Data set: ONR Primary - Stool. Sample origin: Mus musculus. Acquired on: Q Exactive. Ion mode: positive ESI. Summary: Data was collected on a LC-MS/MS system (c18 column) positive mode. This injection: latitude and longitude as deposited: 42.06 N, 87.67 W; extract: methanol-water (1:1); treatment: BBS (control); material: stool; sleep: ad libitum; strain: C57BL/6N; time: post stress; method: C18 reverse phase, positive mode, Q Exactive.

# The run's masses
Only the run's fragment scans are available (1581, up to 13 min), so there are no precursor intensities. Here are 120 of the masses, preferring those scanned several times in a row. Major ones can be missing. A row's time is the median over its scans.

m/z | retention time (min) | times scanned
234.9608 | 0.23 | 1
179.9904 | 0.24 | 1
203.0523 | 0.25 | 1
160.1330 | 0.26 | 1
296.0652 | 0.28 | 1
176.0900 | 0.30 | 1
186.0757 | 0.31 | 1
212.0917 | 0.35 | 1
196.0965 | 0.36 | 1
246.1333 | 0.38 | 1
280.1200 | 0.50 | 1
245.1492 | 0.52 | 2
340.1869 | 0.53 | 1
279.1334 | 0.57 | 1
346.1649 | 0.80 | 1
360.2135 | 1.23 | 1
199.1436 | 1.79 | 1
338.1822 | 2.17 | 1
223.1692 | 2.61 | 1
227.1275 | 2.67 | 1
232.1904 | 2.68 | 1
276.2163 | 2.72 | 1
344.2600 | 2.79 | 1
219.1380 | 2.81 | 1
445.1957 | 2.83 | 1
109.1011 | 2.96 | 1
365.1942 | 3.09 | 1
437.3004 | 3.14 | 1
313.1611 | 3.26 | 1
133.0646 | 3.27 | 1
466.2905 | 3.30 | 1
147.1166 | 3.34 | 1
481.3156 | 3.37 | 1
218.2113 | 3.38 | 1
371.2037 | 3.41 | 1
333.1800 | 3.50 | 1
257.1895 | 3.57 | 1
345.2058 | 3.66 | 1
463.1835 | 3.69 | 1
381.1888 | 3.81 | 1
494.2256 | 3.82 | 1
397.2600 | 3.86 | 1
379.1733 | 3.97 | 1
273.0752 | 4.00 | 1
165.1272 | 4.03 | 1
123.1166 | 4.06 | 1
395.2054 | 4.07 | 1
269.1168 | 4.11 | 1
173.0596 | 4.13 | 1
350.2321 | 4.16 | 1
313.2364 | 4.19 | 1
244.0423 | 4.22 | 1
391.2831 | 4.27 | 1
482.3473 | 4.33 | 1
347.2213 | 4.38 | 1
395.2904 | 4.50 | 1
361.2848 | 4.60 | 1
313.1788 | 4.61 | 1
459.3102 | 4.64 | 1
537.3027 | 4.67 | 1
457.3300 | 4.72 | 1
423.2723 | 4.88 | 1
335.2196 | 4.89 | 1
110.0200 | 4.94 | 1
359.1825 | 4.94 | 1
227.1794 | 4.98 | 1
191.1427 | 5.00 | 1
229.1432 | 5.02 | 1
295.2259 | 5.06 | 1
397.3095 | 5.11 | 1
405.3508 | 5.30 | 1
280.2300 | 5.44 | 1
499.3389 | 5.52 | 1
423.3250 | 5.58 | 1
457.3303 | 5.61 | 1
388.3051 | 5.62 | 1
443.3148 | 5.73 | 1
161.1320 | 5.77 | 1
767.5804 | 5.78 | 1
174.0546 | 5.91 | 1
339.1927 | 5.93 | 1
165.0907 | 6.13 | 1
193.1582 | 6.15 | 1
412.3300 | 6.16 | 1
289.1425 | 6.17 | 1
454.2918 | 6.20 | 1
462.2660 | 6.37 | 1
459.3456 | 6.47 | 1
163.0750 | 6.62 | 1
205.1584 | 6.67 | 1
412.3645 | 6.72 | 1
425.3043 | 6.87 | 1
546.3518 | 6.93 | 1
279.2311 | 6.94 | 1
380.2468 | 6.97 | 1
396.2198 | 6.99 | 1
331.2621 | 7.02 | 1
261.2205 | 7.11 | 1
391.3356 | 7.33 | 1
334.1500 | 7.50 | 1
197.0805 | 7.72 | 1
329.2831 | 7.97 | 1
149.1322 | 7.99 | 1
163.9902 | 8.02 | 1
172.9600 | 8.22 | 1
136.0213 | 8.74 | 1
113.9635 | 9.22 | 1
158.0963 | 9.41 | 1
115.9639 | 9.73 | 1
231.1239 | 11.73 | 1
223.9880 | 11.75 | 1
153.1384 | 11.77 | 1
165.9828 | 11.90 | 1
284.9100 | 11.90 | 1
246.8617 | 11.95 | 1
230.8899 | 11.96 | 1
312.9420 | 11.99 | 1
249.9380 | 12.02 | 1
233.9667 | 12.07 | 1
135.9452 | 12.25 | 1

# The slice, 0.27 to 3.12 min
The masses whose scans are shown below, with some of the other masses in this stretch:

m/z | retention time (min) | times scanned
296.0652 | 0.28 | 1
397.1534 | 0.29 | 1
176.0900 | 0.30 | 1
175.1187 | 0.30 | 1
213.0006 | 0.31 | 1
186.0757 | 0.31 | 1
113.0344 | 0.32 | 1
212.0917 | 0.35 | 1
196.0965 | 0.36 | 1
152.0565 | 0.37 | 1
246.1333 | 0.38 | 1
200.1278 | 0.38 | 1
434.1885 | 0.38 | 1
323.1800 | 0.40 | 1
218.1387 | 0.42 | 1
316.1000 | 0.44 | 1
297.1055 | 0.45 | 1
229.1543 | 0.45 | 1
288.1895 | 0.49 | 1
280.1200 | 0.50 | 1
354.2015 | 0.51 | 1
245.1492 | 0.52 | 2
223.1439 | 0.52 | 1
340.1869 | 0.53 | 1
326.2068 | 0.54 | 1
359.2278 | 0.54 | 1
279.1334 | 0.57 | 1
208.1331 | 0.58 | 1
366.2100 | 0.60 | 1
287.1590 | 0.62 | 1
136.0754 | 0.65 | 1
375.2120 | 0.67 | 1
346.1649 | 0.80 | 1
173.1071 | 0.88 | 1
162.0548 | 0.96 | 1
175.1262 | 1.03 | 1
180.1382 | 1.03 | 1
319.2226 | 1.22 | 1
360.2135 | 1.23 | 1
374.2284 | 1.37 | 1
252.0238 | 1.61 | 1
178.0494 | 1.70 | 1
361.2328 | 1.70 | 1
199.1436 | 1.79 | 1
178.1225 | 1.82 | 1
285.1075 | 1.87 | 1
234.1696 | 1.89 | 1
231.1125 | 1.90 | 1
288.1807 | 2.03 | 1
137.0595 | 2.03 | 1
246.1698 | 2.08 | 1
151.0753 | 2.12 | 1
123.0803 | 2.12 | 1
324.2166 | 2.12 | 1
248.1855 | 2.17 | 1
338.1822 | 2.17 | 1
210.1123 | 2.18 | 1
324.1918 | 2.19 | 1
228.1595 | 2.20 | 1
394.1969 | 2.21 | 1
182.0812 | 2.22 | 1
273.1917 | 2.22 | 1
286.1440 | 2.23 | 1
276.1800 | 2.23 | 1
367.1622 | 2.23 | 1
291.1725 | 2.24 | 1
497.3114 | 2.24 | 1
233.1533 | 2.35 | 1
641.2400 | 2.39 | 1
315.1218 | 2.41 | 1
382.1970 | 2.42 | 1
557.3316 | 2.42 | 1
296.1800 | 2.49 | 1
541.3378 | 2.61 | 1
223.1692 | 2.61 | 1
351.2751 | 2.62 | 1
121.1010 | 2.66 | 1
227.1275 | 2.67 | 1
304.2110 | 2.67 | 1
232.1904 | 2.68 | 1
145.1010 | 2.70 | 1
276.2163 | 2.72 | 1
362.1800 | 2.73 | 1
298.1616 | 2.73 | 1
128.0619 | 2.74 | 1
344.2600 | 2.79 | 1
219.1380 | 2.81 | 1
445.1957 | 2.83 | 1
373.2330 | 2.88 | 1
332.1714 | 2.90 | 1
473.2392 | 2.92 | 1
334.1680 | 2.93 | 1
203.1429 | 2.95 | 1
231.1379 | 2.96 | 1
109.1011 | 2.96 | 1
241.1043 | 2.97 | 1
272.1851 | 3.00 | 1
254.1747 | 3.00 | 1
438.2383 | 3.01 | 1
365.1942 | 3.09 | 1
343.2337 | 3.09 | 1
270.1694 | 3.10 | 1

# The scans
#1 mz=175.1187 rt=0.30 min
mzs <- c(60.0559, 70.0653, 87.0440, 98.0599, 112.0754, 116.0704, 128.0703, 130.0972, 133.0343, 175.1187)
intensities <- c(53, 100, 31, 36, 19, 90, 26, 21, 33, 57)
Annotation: Composition C6H15N4O2+; not identified further. Confidence 1.00.
Peaks: 70.0653 C4H8N+ (loss of C2H7N3O2); 87.0440 C4H7O2+ (loss of C2H8N4); 98.0599 C5H8NO+ (loss of CH7N3O); 116.0704 C5H10NO2+ (loss of CH5N3); 130.0972 C5H12N3O+ (loss of CH3NO); 175.1187 C6H15N4O2+ precursor

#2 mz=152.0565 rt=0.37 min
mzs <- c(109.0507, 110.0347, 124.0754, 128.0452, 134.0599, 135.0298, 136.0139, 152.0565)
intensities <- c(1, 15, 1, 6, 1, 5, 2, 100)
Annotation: Composition C5H6N5O+; not identified further. Confidence 1.00.
Peaks: 109.0507 C4H5N4+ (loss of HNCO); 110.0347 C4H4N3O+ (loss of CH2N2); 135.0298 C5H3N4O+ (loss of NH3); 152.0565 C5H6N5O+ precursor

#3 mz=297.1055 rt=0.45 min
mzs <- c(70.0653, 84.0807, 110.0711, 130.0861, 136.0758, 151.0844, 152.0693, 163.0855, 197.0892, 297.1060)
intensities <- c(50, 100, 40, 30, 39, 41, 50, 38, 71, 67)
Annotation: Composition C11H18N2NaO6+; not identified further. This ion alone may not settle the call. Confidence 0.97.
Peaks: 70.0653 C4H8N+; 84.0807 C5H10N+; 130.0861 C6H12NO2+ (loss of C5H6NNaO4); 136.0758 C8H10NO+ (loss of C3H8NNaO5); 151.0844 C6H12N2NaO+ (loss of C5H6O5); 163.0855 C9H11N2O+; 197.0892 C7H14N2NaO3+ (loss of C4H4O3); 297.1060 C11H18N2NaO6+ precursor

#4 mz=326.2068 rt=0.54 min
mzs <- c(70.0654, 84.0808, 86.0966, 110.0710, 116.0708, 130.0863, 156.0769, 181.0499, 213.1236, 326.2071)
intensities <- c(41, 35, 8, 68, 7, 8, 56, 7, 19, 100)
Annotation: Ion C16H28N3O4+, likely [M+H]+ of C16H27N3O4; structure open. Confidence 0.84.
Peaks: 70.0654 C4H8N+; 84.0808 C5H10N+; 86.0966 C5H12N+; 110.0710 C5H8N3+; 116.0708 C5H10NO2+; 130.0863 C6H12NO2+ (loss of C10H16N2O2); 156.0769 C6H10N3O2+ (loss of C10H18O2); 181.0499 C9H9O4+ (loss of C7H19N3); 213.1236 C10H17N2O3+ (loss of C6H11NO); 326.2071 C16H28N3O4+ precursor
Structure candidates for C16H27N3O4 [M+H]+, most likely first: O=C(CCCCCCCCCO)NC(Cc1cnc[nH]1)C(=O)O (in silico) (0.09); Leu-Pro-Pro, CC(C)CC(N)C(=O)N1CCCC1C(=O)N1CCCC1C(=O)O (0.03); other (0.88)

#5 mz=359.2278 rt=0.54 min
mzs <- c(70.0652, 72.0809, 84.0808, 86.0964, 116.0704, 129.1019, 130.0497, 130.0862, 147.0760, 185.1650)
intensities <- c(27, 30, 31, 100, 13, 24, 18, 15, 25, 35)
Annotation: Ion C16H31N4O5+, likely [M+H]+ of C16H30N4O5; structure open. Confidence 0.96. Class: Polypeptides.
Peaks: 70.0652 C4H8N+; 72.0809 C4H10N+; 84.0808 C5H10N+; 86.0964 C5H12N+; 116.0704 C5H10NO2+; 129.1019 C6H13N2O+; 130.0497 C5H8NO3+; 130.0862 C6H12NO2+; 147.0760 C5H11N2O3+; 185.1650 C10H21N2O+ (loss of C6H10N2O4)

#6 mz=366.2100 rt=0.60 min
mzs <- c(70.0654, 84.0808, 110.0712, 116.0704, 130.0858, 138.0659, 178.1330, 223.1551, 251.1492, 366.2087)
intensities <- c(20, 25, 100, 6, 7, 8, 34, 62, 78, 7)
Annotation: Low-mass fragments fit 138.0659 C6H8N3O+, 116.0704 C5H10NO2+, 110.0712 C5H8N3+, 84.0808 C5H10N+, 70.0654 C4H8N+. Often a marker: 110.0712 (histidine immonium), 84.0808 (lysine or pipecolate immonium), 70.0654 (proline immonium); isomers are possible.

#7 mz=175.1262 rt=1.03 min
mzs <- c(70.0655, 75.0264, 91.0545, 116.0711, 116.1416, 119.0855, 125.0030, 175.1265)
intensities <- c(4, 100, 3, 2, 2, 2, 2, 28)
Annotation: Ion C8H19N2S+, likely [M+H]+ of C8H18N2S; structure open. Confidence 0.95.
Peaks: 75.0264 C3H7S+ (loss of C5H12N2); 175.1265 C8H19N2S+ precursor

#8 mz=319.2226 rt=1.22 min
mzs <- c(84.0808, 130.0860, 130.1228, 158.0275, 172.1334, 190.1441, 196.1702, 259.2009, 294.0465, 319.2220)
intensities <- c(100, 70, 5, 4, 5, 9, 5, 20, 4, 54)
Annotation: Ion C15H31N2O5+, likely [M+H]+ of C15H30N2O5; structure open. Confidence 0.98.
Peaks: 84.0808 C5H10N+; 130.0860 C6H12NO2+ (loss of C9H19NO3); 130.1228 C7H16NO+ (loss of C8H15NO4); 172.1334 C9H18NO2+ (loss of C6H13NO3); 190.1441 C9H20NO3+ (loss of C6H11NO2); 196.1702 C12H22NO+ (loss of C3H9NO4); 259.2009 C13H27N2O3+ (loss of C2H4O2); 319.2220 C15H31N2O5+ precursor

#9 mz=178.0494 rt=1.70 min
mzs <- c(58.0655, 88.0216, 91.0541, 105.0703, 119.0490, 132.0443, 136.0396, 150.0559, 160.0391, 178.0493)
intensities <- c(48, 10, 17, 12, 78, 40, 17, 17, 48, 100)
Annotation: Composition C9H8NO3+; not identified further. Confidence 0.99.
Peaks: 91.0541 C7H7+ (loss of C2HNO3); 119.0490 C8H7O+ (loss of CHNO2); 132.0443 C8H6NO+ (loss of CH2O2); 136.0396 C7H6NO2+ (loss of C2H2O); 160.0391 C9H6NO2+ (loss of H2O); 178.0493 C9H8NO3+ precursor

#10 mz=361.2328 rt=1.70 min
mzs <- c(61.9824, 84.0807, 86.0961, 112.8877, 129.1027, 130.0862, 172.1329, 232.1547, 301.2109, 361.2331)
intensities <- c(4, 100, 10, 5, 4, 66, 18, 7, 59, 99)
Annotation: Ion C17H33N2O6+, likely [M+H]+ of C17H32N2O6; structure open. Confidence 0.95.
Peaks: 84.0807 C5H10N+; 86.0961 C5H12N+; 129.1027 C6H13N2O+; 130.0862 C6H12NO2+; 172.1329 C9H18NO2+ (loss of C8H15NO4); 232.1547 C11H22NO4+ (loss of C6H11NO2); 301.2109 C15H29N2O4+ (loss of C2H4O2); 361.2331 C17H33N2O6+ precursor

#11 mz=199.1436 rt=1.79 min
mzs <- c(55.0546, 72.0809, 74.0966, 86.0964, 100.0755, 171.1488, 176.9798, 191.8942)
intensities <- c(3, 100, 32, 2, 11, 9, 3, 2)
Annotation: Composition C10H19N2O2+; not identified further. Confidence 1.00.
Peaks: 72.0809 C4H10N+ (loss of C6H9NO2); 74.0966 C4H12N+ (loss of C6H7NO2); 100.0755 C5H10NO+ (loss of C5H9NO); 171.1488 C9H19N2O+ (loss of CO)

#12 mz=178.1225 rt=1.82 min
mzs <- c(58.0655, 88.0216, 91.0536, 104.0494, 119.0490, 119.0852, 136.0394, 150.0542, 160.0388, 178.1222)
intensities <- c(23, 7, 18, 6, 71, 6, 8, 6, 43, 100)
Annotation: Ion C11H16NO+, likely [M+H]+ of C11H15NO; structure open. Confidence 0.96.
Peaks: 58.0655 C3H8N+ (loss of C8H8O); 91.0536 C7H7+ (loss of C4H9NO); 104.0494 C7H6N+ (loss of C4H10O); 119.0490 C8H7O+ (loss of C3H9N); 119.0852 C9H11+ (loss of C2H5NO); 178.1222 C11H16NO+ precursor

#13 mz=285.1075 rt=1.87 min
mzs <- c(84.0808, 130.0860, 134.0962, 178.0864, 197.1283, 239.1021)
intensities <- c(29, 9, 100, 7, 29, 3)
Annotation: Best formula C12H16N2O6 as [M+H]+; not identified further.
Peaks: 84.0808 C5H10N+; 130.0860 C6H12NO2+ (loss of C6H5NO4); 134.0962 C9H12N+ (loss of C3H5NO6); 178.0864 C10H12NO2+ (loss of C2H5NO4); 197.1283 C10H17N2O2+ (loss of C2O4)

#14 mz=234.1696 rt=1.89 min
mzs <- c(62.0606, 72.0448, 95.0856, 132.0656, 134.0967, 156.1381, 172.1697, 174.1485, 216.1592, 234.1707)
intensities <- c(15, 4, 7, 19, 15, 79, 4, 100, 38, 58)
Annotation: Ion C11H24NO4+, likely [M+H]+ of C11H23NO4; structure open. Confidence 0.99.
Peaks: 62.0606 C2H8NO+ (loss of C9H16O3); 95.0856 C7H11+; 132.0656 C5H10NO3+ (loss of C6H14O); 134.0967 C9H12N+; 156.1381 C9H18NO+ (loss of C2H6O3); 174.1485 C9H20NO2+ (loss of C2H4O2); 216.1592 C11H22NO3+ (loss of H2O); 234.1707 C11H24NO4+ precursor
Structure candidates for C11H23NO4 [M+H]+, most likely first: CCCCCC(O)C(CC(=O)O)NCCO (in silico) (0.10); other (0.90)

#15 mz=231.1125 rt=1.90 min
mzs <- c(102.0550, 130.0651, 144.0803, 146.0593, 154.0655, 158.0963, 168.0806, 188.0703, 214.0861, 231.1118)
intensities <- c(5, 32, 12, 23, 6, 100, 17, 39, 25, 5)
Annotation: Putatively Tetrahydroharman-3-carboxylic acid (C13H14N2O2, [M+H]+): CC1NC(C(=O)O)Cc2c1[nH]c1ccccc21.
Peaks: 102.0550 C4H8NO2+ (loss of C9H7N); 130.0651 C9H8N+ indolylmethyl (quinolinium); 144.0803 C10H10N+ (loss of C3H5NO2); 146.0593 C9H8NO+ (loss of C4H7NO); 154.0655 C11H8N+ (loss of C2H7NO2); 158.0963 C11H12N+ (loss of C2H3NO2); 168.0806 C12H10N+ (loss of CH5NO2); 188.0703 C11H10NO2+ (loss of C2H5N); 214.0861 C13H12NO2+ (loss of NH3); 231.1118 C13H15N2O2+ precursor

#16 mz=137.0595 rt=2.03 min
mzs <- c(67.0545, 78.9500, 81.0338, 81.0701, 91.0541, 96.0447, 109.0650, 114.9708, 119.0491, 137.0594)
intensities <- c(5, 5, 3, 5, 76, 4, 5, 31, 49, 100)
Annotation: Composition C8H9O2+; not identified further. Confidence 1.00.
Peaks: 67.0545 C5H7+ (loss of C3H2O2); 81.0338 C5H5O+ (loss of C3H4O); 81.0701 C6H9+ (loss of C2O2); 91.0541 C7H7+ (loss of CH2O2); 109.0650 C7H9O+ (loss of CO); 119.0491 C8H7O+ (loss of H2O); 137.0594 C8H9O2+ precursor

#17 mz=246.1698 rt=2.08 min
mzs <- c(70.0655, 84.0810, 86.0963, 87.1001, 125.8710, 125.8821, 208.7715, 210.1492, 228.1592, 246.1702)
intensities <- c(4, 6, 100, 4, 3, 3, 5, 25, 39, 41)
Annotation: Composition C12H24NO4+; not identified further. Confidence 1.00.
Peaks: 70.0655 C4H8N+ (loss of C8H16O4); 84.0810 C5H10N+ (loss of C7H14O4); 86.0963 C5H12N+ (loss of C7H12O4); 210.1492 C12H20NO2+ (loss of 2 H2O); 228.1592 C12H22NO3+ (loss of H2O); 246.1702 C12H24NO4+ precursor

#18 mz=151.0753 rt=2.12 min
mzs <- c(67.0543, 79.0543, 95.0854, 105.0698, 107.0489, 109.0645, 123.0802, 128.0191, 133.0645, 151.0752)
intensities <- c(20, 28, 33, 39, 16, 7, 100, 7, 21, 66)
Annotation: Composition C9H11O2+; not identified further. Confidence 1.00.
Peaks: 67.0543 C5H7+ (loss of C4H4O2); 79.0543 C6H7+ (loss of C3H4O2); 95.0854 C7H11+ (loss of C2O2); 105.0698 C8H9+ (loss of CH2O2); 107.0489 C7H7O+ (loss of C2H4O); 109.0645 C7H9O+ (loss of C2H2O); 123.0802 C8H11O+ (loss of CO); 133.0645 C9H9O+ (loss of H2O); 151.0752 C9H11O2+ precursor
Structure candidates for C9H12O3 [M+H-H2O]+, most likely first: 4-(cyclopenten-1-yl)-4-oxobutanoic acid, O=C(O)CCC(=O)C1=CCCC1 (0.12); 3-(4-oxocyclohex-2-en-1-yl)propanoic acid, O=C(O)CCC1C=CC(=O)CC1 (0.08); other (0.80)

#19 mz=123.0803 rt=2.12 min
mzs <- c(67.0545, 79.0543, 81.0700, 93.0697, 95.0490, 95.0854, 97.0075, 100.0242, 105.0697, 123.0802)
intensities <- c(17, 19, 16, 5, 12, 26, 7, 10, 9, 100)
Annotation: Composition C8H11O+; not identified further. Confidence 1.00.
Peaks: 67.0545 C5H7+ (loss of C3H4O); 79.0543 C6H7+ (loss of C2H4O); 81.0700 C6H9+ (loss of C2H2O); 93.0697 C7H9+ (loss of CH2O); 95.0490 C6H7O+ (loss of C2H4); 95.0854 C7H11+ (loss of CO); 105.0697 C8H9+ (loss of H2O); 123.0802 C8H11O+ precursor

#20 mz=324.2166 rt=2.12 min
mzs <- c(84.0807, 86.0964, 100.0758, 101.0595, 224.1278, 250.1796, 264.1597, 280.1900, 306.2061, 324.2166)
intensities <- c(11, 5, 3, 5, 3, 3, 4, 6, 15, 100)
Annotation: Ion C18H30NO4+, likely [M+H]+ of C18H29NO4; structure open. Confidence 0.89.
Peaks: 84.0807 C5H10N+; 86.0964 C5H12N+; 100.0758 C5H10NO+; 101.0595 C5H9O2+; 224.1278 C12H18NO3+ (loss of C6H12O); 250.1796 C15H24NO2+ (loss of C3H6O2); 264.1597 C15H22NO3+ (loss of C3H8O); 280.1900 C16H26NO3+ (loss of C2H4O); 306.2061 C18H28NO3+ (loss of H2O); 324.2166 C18H30NO4+ precursor
Structure candidates for C18H29NO4 [M+H]+, most likely first: Cicloprolol, CC(C)NCC(O)COc1ccc(OCCOCC2CC2)cc1 (0.44); Bufetolol, CC(C)(C)NCC(O)COc1ccccc1OCC1CCCO1 (0.06); CCCCCC(O)C=CCN(C)CC(O)c1ccc(O)c(O)c1 (0.03); other (0.47)

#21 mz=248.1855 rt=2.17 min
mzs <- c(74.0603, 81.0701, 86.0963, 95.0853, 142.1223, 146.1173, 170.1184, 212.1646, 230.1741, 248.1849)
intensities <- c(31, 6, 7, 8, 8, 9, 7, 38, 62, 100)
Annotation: Ion C12H26NO4+, likely [M+H]+ of C12H25NO4; structure open. Confidence 0.85.
Peaks: 74.0603 C3H8NO+ (loss of C9H18O3); 81.0701 C6H9+; 86.0963 C5H12N+ (loss of C7H14O4); 95.0853 C7H11+; 142.1223 C8H16NO+ (loss of C4H10O3); 146.1173 C7H16NO2+ (loss of C5H10O2); 212.1646 C12H22NO2+ (loss of 2 H2O); 230.1741 C12H24NO3+ (loss of H2O); 248.1849 C12H26NO4+ precursor

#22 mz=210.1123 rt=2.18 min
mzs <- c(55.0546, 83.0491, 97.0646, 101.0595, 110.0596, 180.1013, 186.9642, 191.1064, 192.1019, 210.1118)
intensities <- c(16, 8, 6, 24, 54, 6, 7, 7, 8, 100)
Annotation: Composition C11H16NO3+; not identified further. Confidence 0.99.
Peaks: 55.0546 C4H7+ (loss of C7H9NO3); 83.0491 C5H7O+ (loss of C6H9NO2); 97.0646 C6H9O+ (loss of C5H7NO2); 101.0595 C5H9O2+ (loss of C6H7NO); 110.0596 C6H8NO+ (loss of C5H8O2); 180.1013 C10H14NO2+ (loss of CH2O); 192.1019 C11H14NO2+ (loss of H2O); 210.1118 C11H16NO3+ precursor

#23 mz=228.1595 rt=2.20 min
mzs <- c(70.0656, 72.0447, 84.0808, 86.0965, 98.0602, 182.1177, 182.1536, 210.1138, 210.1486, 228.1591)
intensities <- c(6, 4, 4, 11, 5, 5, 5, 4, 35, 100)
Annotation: Composition C12H22NO3+; not identified further. Confidence 0.99.
Peaks: 70.0656 C4H8N+ (loss of C8H14O3); 72.0447 C3H6NO+ (loss of C9H16O2); 84.0808 C5H10N+ (loss of C7H12O3); 86.0965 C5H12N+ (loss of C7H10O3); 98.0602 C5H8NO+ (loss of C7H14O2); 182.1177 C10H16NO2+ (loss of C2H6O); 182.1536 C11H20NO+ (loss of CH2O2); 210.1486 C12H20NO2+ (loss of H2O); 228.1591 C12H22NO3+ precursor

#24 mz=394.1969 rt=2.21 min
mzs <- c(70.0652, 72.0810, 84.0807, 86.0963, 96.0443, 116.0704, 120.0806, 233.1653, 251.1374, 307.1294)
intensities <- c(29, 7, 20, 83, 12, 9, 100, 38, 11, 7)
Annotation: Ion C19H28N3O6+, likely [M+H]+ of C19H27N3O6; structure open. Confidence 0.98. Class: Carboxylic acids and derivatives.
Peaks: 70.0652 C4H8N+; 72.0810 C4H10N+; 84.0807 C5H10N+; 86.0963 C5H12N+; 96.0443 C5H6NO+; 116.0704 C5H10NO2+; 120.0806 C8H10N+; 233.1653 C14H21N2O+ (loss of C5H7NO5); 307.1294 C15H19N2O5+ (loss of C4H9NO)
Structure candidates for C19H27N3O6 [M+H]+, most likely first: Ile-Phe-Asp, CCC(C)C(N)C(=O)NC(Cc1ccccc1)C(=O)NC(CC(=O)O)C(=O)O (0.51); Leu-Phe-Asp, CC(C)CC(N)C(=O)NC(Cc1ccccc1)C(=O)NC(CC(=O)O)C(=O)O (0.09); other (0.40)

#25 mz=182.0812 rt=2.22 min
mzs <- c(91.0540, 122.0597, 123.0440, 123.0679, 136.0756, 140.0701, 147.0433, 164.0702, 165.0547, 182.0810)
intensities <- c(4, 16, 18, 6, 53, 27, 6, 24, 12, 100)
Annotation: Ion C9H12NO3+, likely [M+H]+ of C9H11NO3; structure open. Confidence 0.92.
Peaks: 91.0540 C7H7+ (loss of C2H5NO3); 122.0597 C7H8NO+ (loss of C2H4O2); 123.0440 C7H7O2+ (loss of C2H5NO); 123.0679 C7H9NO+•; 136.0756 C8H10NO+ (loss of CH2O2); 140.0701 C7H10NO2+ (loss of C2H2O); 147.0433 C9H7O2+ (loss of H2O + NH3); 164.0702 C9H10NO2+ (loss of H2O); 165.0547 C9H9O3+ (loss of NH3); 182.0810 C9H12NO3+ precursor

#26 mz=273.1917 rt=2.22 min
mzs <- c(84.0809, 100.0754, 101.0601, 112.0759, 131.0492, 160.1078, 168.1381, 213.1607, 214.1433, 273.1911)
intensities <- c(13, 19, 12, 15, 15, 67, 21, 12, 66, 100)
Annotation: Ion C12H25N4O3+, likely [M+H]+ of C12H24N4O3; structure open. Confidence 0.94.
Peaks: 84.0809 C5H10N+ (loss of C7H15N3O3); 100.0754 C5H10NO+ (loss of C7H15N3O2); 101.0601 C5H9O2+ (loss of C7H16N4O); 112.0759 C6H10NO+ (loss of C6H15N3O2); 131.0492 C9H7O+; 160.1078 C6H14N3O2+ (loss of C6H11NO); 168.1381 C10H18NO+ (loss of C2H7N3O2); 214.1433 C11H20NO3+ (loss of CH5N3); 273.1911 C12H25N4O3+ precursor
Structure candidates for C12H24N4O3 [M+H]+, most likely first: CCC(C)C(NC(=O)CCCCNC(=N)N)C(=O)O (in silico) (0.13); CC(C)CC(NC(=O)CCCCNC(=N)N)C(=O)O (in silico) (0.08); other (0.79)

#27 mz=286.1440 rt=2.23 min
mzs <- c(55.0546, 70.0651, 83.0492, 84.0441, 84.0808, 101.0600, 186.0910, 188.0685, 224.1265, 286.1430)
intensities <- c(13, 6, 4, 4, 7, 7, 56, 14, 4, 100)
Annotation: Composition C17H20NO3+; not identified further. Confidence 1.00.
Peaks: 55.0546 C4H7+; 70.0651 C4H8N+; 83.0492 C5H7O+; 84.0441 C4H6NO+; 84.0808 C5H10N+; 101.0600 C5H9O2+ (loss of C12H11NO); 186.0910 C12H12NO+ (loss of C5H8O2); 286.1430 C17H20NO3+ precursor

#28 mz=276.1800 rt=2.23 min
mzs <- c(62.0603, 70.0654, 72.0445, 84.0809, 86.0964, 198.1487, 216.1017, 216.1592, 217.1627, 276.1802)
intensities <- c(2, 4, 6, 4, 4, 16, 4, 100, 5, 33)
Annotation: Ion C13H26NO5+, likely [M+H]+ of C13H25NO5; structure open. Confidence 0.95.
Peaks: 72.0445 C3H6NO+; 86.0964 C5H12N+ (loss of C8H14O5); 198.1487 C11H20NO2+ (loss of C2H6O3); 216.1592 C11H22NO3+ (loss of C2H4O2); 276.1802 C13H26NO5+ precursor

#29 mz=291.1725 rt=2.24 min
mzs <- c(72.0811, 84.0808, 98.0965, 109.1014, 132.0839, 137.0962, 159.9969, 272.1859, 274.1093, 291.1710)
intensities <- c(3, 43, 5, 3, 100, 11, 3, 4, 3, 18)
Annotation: Ion C13H27N2O3S+, likely [M+H]+ of C13H26N2O3S; structure open. Confidence 0.98.
Peaks: 84.0808 C5H10N+; 98.0965 C6H12N+ (loss of C7H15NO3S); 132.0839 C6H14NS+ (loss of C7H13NO3); 137.0962 C9H13O+; 291.1710 C13H27N2O3S+ precursor

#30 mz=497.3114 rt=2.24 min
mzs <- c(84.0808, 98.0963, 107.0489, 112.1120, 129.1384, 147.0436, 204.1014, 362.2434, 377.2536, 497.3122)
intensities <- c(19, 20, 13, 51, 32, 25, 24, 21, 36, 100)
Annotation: Ion C28H41N4O4+, likely [M+H]+ of C28H40N4O4; structure open. Confidence 0.92.
Peaks: 84.0808 C5H10N+; 98.0963 C6H12N+; 107.0489 C7H7O+; 112.1120 C7H14N+; 129.1384 C7H17N2+; 147.0436 C9H7O2+; 204.1014 C12H14NO2+; 362.2434 C20H32N3O3+ (loss of C8H9NO); 377.2536 C20H33N4O3+ (loss of C8H8O); 497.3122 C28H41N4O4+ precursor
Structure candidates for C28H40N4O4 [M+H]+, most likely first: O=C1CC(c2ccc(O)cc2)NCCCNCCCCN(C(=O)CCc2ccc(O)cc2)CCCN1 (in silico) (0.20); other (0.80)

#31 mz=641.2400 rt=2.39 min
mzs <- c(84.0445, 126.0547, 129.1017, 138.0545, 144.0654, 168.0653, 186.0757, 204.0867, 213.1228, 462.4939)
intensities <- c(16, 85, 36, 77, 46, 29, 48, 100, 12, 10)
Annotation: Tentative composition C25H41N2O17+. Confidence 0.88. Class: Organooxygen compounds.
Peaks: 84.0445 C4H6NO+; 126.0547 C6H8NO2+; 129.1017 C6H13N2O+; 138.0545 C7H8NO2+; 144.0654 C6H10NO3+; 168.0653 C8H10NO3+; 186.0757 C8H12NO4+; 204.0867 C8H14NO5+; 213.1228 C10H17N2O3+

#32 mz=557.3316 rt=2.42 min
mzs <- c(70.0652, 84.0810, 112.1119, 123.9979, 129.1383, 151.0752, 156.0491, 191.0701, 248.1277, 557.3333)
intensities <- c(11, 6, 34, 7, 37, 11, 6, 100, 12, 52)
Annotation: Composition C30H45N4O6+; not identified further. Confidence 0.95.
Peaks: 70.0652 C4H8N+; 84.0810 C5H10N+; 112.1119 C7H14N+; 129.1383 C7H17N2+; 151.0752 C9H11O2+; 191.0701 C11H11O3+; 248.1277 C14H18NO3+; 557.3333 C30H45N4O6+ precursor

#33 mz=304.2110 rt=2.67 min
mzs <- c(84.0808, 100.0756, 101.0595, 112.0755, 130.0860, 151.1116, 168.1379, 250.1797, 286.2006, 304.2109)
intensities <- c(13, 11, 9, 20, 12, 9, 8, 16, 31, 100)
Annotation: Ion C15H30NO5+, likely [M+H]+ of C15H29NO5; structure open. Confidence 0.99.
Peaks: 84.0808 C5H10N+; 100.0756 C5H10NO+; 101.0595 C5H9O2+; 112.0755 C6H10NO+ (loss of C9H20O4); 130.0860 C6H12NO2+ (loss of C9H18O3); 151.1116 C10H15O+; 168.1379 C10H18NO+ (loss of C5H12O4); 250.1797 C15H24NO2+ (loss of 3 H2O); 286.2006 C15H28NO4+ (loss of H2O); 304.2109 C15H30NO5+ precursor
Structure candidates for C15H29NO5 [M+H]+, most likely first: O=C(O)CCCCCCCC(O)CNCCCCC(=O)O (in silico) (0.11); other (0.89)

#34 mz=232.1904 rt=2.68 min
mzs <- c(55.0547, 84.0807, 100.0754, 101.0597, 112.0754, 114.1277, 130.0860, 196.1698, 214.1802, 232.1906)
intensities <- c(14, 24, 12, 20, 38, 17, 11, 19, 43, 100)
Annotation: Ion C12H26NO3+, likely [M+H]+ of C12H25NO3; structure open. Confidence 0.97.
Peaks: 55.0547 C4H7+ (loss of C8H19NO3); 84.0807 C5H10N+ (loss of C7H16O3); 100.0754 C5H10NO+ (loss of C7H16O2); 101.0597 C5H9O2+ (loss of C7H17NO); 112.0754 C6H10NO+; 114.1277 C7H16N+ (loss of C5H10O3); 130.0860 C6H12NO2+ (loss of C6H14O); 196.1698 C12H22NO+ (loss of 2 H2O); 214.1802 C12H24NO2+ (loss of H2O); 232.1906 C12H26NO3+ precursor

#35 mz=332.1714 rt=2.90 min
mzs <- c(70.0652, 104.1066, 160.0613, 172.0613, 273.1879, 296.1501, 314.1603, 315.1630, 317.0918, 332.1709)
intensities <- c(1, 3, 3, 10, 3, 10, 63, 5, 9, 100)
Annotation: Formula only (level 4): C16H21N5O3, [M+H]+.
Peaks: 104.1066 C5H14NO+; 160.0613 C7H6N5+ (loss of C9H16O3); 172.0613 C8H6N5+ (loss of C8H16O3); 296.1501 C16H18N5O+ (loss of 2 H2O); 314.1603 C16H20N5O2+ (loss of H2O); 332.1709 C16H22N5O3+ precursor

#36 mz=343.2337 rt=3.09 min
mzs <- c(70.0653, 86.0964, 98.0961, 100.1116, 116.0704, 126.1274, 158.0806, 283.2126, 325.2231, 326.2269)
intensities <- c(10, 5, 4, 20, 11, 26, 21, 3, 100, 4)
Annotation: C16H31N4O4+ fits the precursor's mass; [M+H]+ of C16H30N4O4. Structure not assigned.
Peaks: 70.0653 C4H8N+; 86.0964 C5H12N+; 98.0961 C6H12N+; 100.1116 C6H14N+; 116.0704 C5H10NO2+; 126.1274 C8H16N+; 158.0806 C7H12NO3+ (loss of C9H19N3O); 325.2231 C16H29N4O3+ (loss of H2O)

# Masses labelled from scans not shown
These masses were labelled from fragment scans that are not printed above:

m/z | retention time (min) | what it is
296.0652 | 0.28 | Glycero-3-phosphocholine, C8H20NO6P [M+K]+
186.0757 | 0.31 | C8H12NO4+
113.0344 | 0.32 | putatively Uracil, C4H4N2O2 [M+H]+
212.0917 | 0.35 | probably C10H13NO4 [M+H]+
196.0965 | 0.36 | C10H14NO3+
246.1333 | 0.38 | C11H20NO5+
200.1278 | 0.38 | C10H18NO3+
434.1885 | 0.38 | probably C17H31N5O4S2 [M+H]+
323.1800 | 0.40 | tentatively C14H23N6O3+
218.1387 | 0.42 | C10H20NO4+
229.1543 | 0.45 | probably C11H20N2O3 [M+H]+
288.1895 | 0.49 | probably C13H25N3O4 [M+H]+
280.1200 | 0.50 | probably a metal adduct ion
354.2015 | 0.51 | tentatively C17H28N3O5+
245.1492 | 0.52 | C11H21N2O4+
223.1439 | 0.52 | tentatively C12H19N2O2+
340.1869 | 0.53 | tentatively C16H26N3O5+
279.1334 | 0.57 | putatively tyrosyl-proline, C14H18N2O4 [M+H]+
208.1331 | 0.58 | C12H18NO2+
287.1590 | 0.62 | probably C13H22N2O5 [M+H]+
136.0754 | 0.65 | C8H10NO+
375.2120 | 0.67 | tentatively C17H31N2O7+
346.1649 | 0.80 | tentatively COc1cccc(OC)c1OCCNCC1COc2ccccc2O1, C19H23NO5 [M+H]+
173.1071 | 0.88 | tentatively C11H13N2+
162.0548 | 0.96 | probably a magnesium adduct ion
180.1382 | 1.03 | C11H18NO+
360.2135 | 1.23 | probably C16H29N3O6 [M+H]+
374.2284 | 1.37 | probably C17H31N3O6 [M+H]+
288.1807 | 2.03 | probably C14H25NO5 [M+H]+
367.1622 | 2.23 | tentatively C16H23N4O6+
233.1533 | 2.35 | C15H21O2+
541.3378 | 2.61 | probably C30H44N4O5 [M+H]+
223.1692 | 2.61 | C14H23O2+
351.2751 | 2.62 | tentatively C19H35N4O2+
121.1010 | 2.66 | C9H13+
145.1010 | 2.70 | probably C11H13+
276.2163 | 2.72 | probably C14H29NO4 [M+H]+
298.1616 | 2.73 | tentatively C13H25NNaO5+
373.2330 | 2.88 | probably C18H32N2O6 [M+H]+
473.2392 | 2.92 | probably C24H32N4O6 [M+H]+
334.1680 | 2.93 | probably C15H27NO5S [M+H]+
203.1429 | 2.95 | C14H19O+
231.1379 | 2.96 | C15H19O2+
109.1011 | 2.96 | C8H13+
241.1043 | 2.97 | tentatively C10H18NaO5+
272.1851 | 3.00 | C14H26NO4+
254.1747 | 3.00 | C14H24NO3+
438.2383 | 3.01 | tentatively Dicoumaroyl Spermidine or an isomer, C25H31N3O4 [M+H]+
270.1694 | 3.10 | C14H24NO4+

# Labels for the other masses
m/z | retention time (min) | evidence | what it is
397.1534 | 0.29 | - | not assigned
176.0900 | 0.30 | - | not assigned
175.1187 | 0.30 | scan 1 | C6H15N4O2+
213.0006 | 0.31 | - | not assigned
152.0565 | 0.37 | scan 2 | C5H6N5O+
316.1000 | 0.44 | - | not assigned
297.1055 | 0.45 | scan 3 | probably C11H18N2NaO6+
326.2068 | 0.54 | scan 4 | probably C16H27N3O4 [M+H]+
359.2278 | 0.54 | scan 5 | probably C16H30N4O5 [M+H]+
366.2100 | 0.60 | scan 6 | not assigned
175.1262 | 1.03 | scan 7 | probably C8H18N2S [M+H]+
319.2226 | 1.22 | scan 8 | probably C15H30N2O5 [M+H]+
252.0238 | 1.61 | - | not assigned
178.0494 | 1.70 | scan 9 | C9H8NO3+
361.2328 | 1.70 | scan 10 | probably C17H32N2O6 [M+H]+
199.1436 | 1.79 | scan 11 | C10H19N2O2+
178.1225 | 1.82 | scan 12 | probably C11H15NO [M+H]+
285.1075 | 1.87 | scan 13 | probably C12H16N2O6 [M+H]+
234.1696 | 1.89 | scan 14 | probably C11H23NO4 [M+H]+
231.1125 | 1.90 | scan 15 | putatively Tetrahydroharman-3-carboxylic acid, C13H14N2O2 [M+H]+
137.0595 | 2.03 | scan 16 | C8H9O2+
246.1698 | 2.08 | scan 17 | C12H24NO4+
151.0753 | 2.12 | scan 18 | C9H11O2+
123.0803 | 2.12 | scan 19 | C8H11O+
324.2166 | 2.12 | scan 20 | probably C18H29NO4 [M+H]+
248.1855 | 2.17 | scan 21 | probably C12H25NO4 [M+H]+
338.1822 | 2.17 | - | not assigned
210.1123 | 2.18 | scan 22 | C11H16NO3+
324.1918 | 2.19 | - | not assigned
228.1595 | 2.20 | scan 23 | C12H22NO3+
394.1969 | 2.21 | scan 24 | probably C19H27N3O6 [M+H]+
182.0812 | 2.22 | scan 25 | probably C9H11NO3 [M+H]+
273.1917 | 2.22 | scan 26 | probably C12H24N4O3 [M+H]+
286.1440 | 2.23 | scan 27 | C17H20NO3+
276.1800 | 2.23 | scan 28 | probably C13H25NO5 [M+H]+
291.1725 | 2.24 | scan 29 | probably C13H26N2O3S [M+H]+
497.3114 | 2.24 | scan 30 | probably C28H40N4O4 [M+H]+
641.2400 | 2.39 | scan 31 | tentatively C25H41N2O17+
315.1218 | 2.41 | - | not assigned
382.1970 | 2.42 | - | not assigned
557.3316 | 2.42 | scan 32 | C30H45N4O6+
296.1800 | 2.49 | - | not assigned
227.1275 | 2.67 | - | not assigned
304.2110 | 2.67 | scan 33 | probably C15H29NO5 [M+H]+
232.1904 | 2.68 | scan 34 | probably C12H25NO3 [M+H]+
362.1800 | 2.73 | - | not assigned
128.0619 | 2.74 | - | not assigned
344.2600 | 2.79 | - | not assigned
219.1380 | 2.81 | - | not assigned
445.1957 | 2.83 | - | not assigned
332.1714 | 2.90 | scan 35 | probably C16H21N5O3 [M+H]+
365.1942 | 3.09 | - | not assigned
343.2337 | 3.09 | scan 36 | probably C16H30N4O4 [M+H]+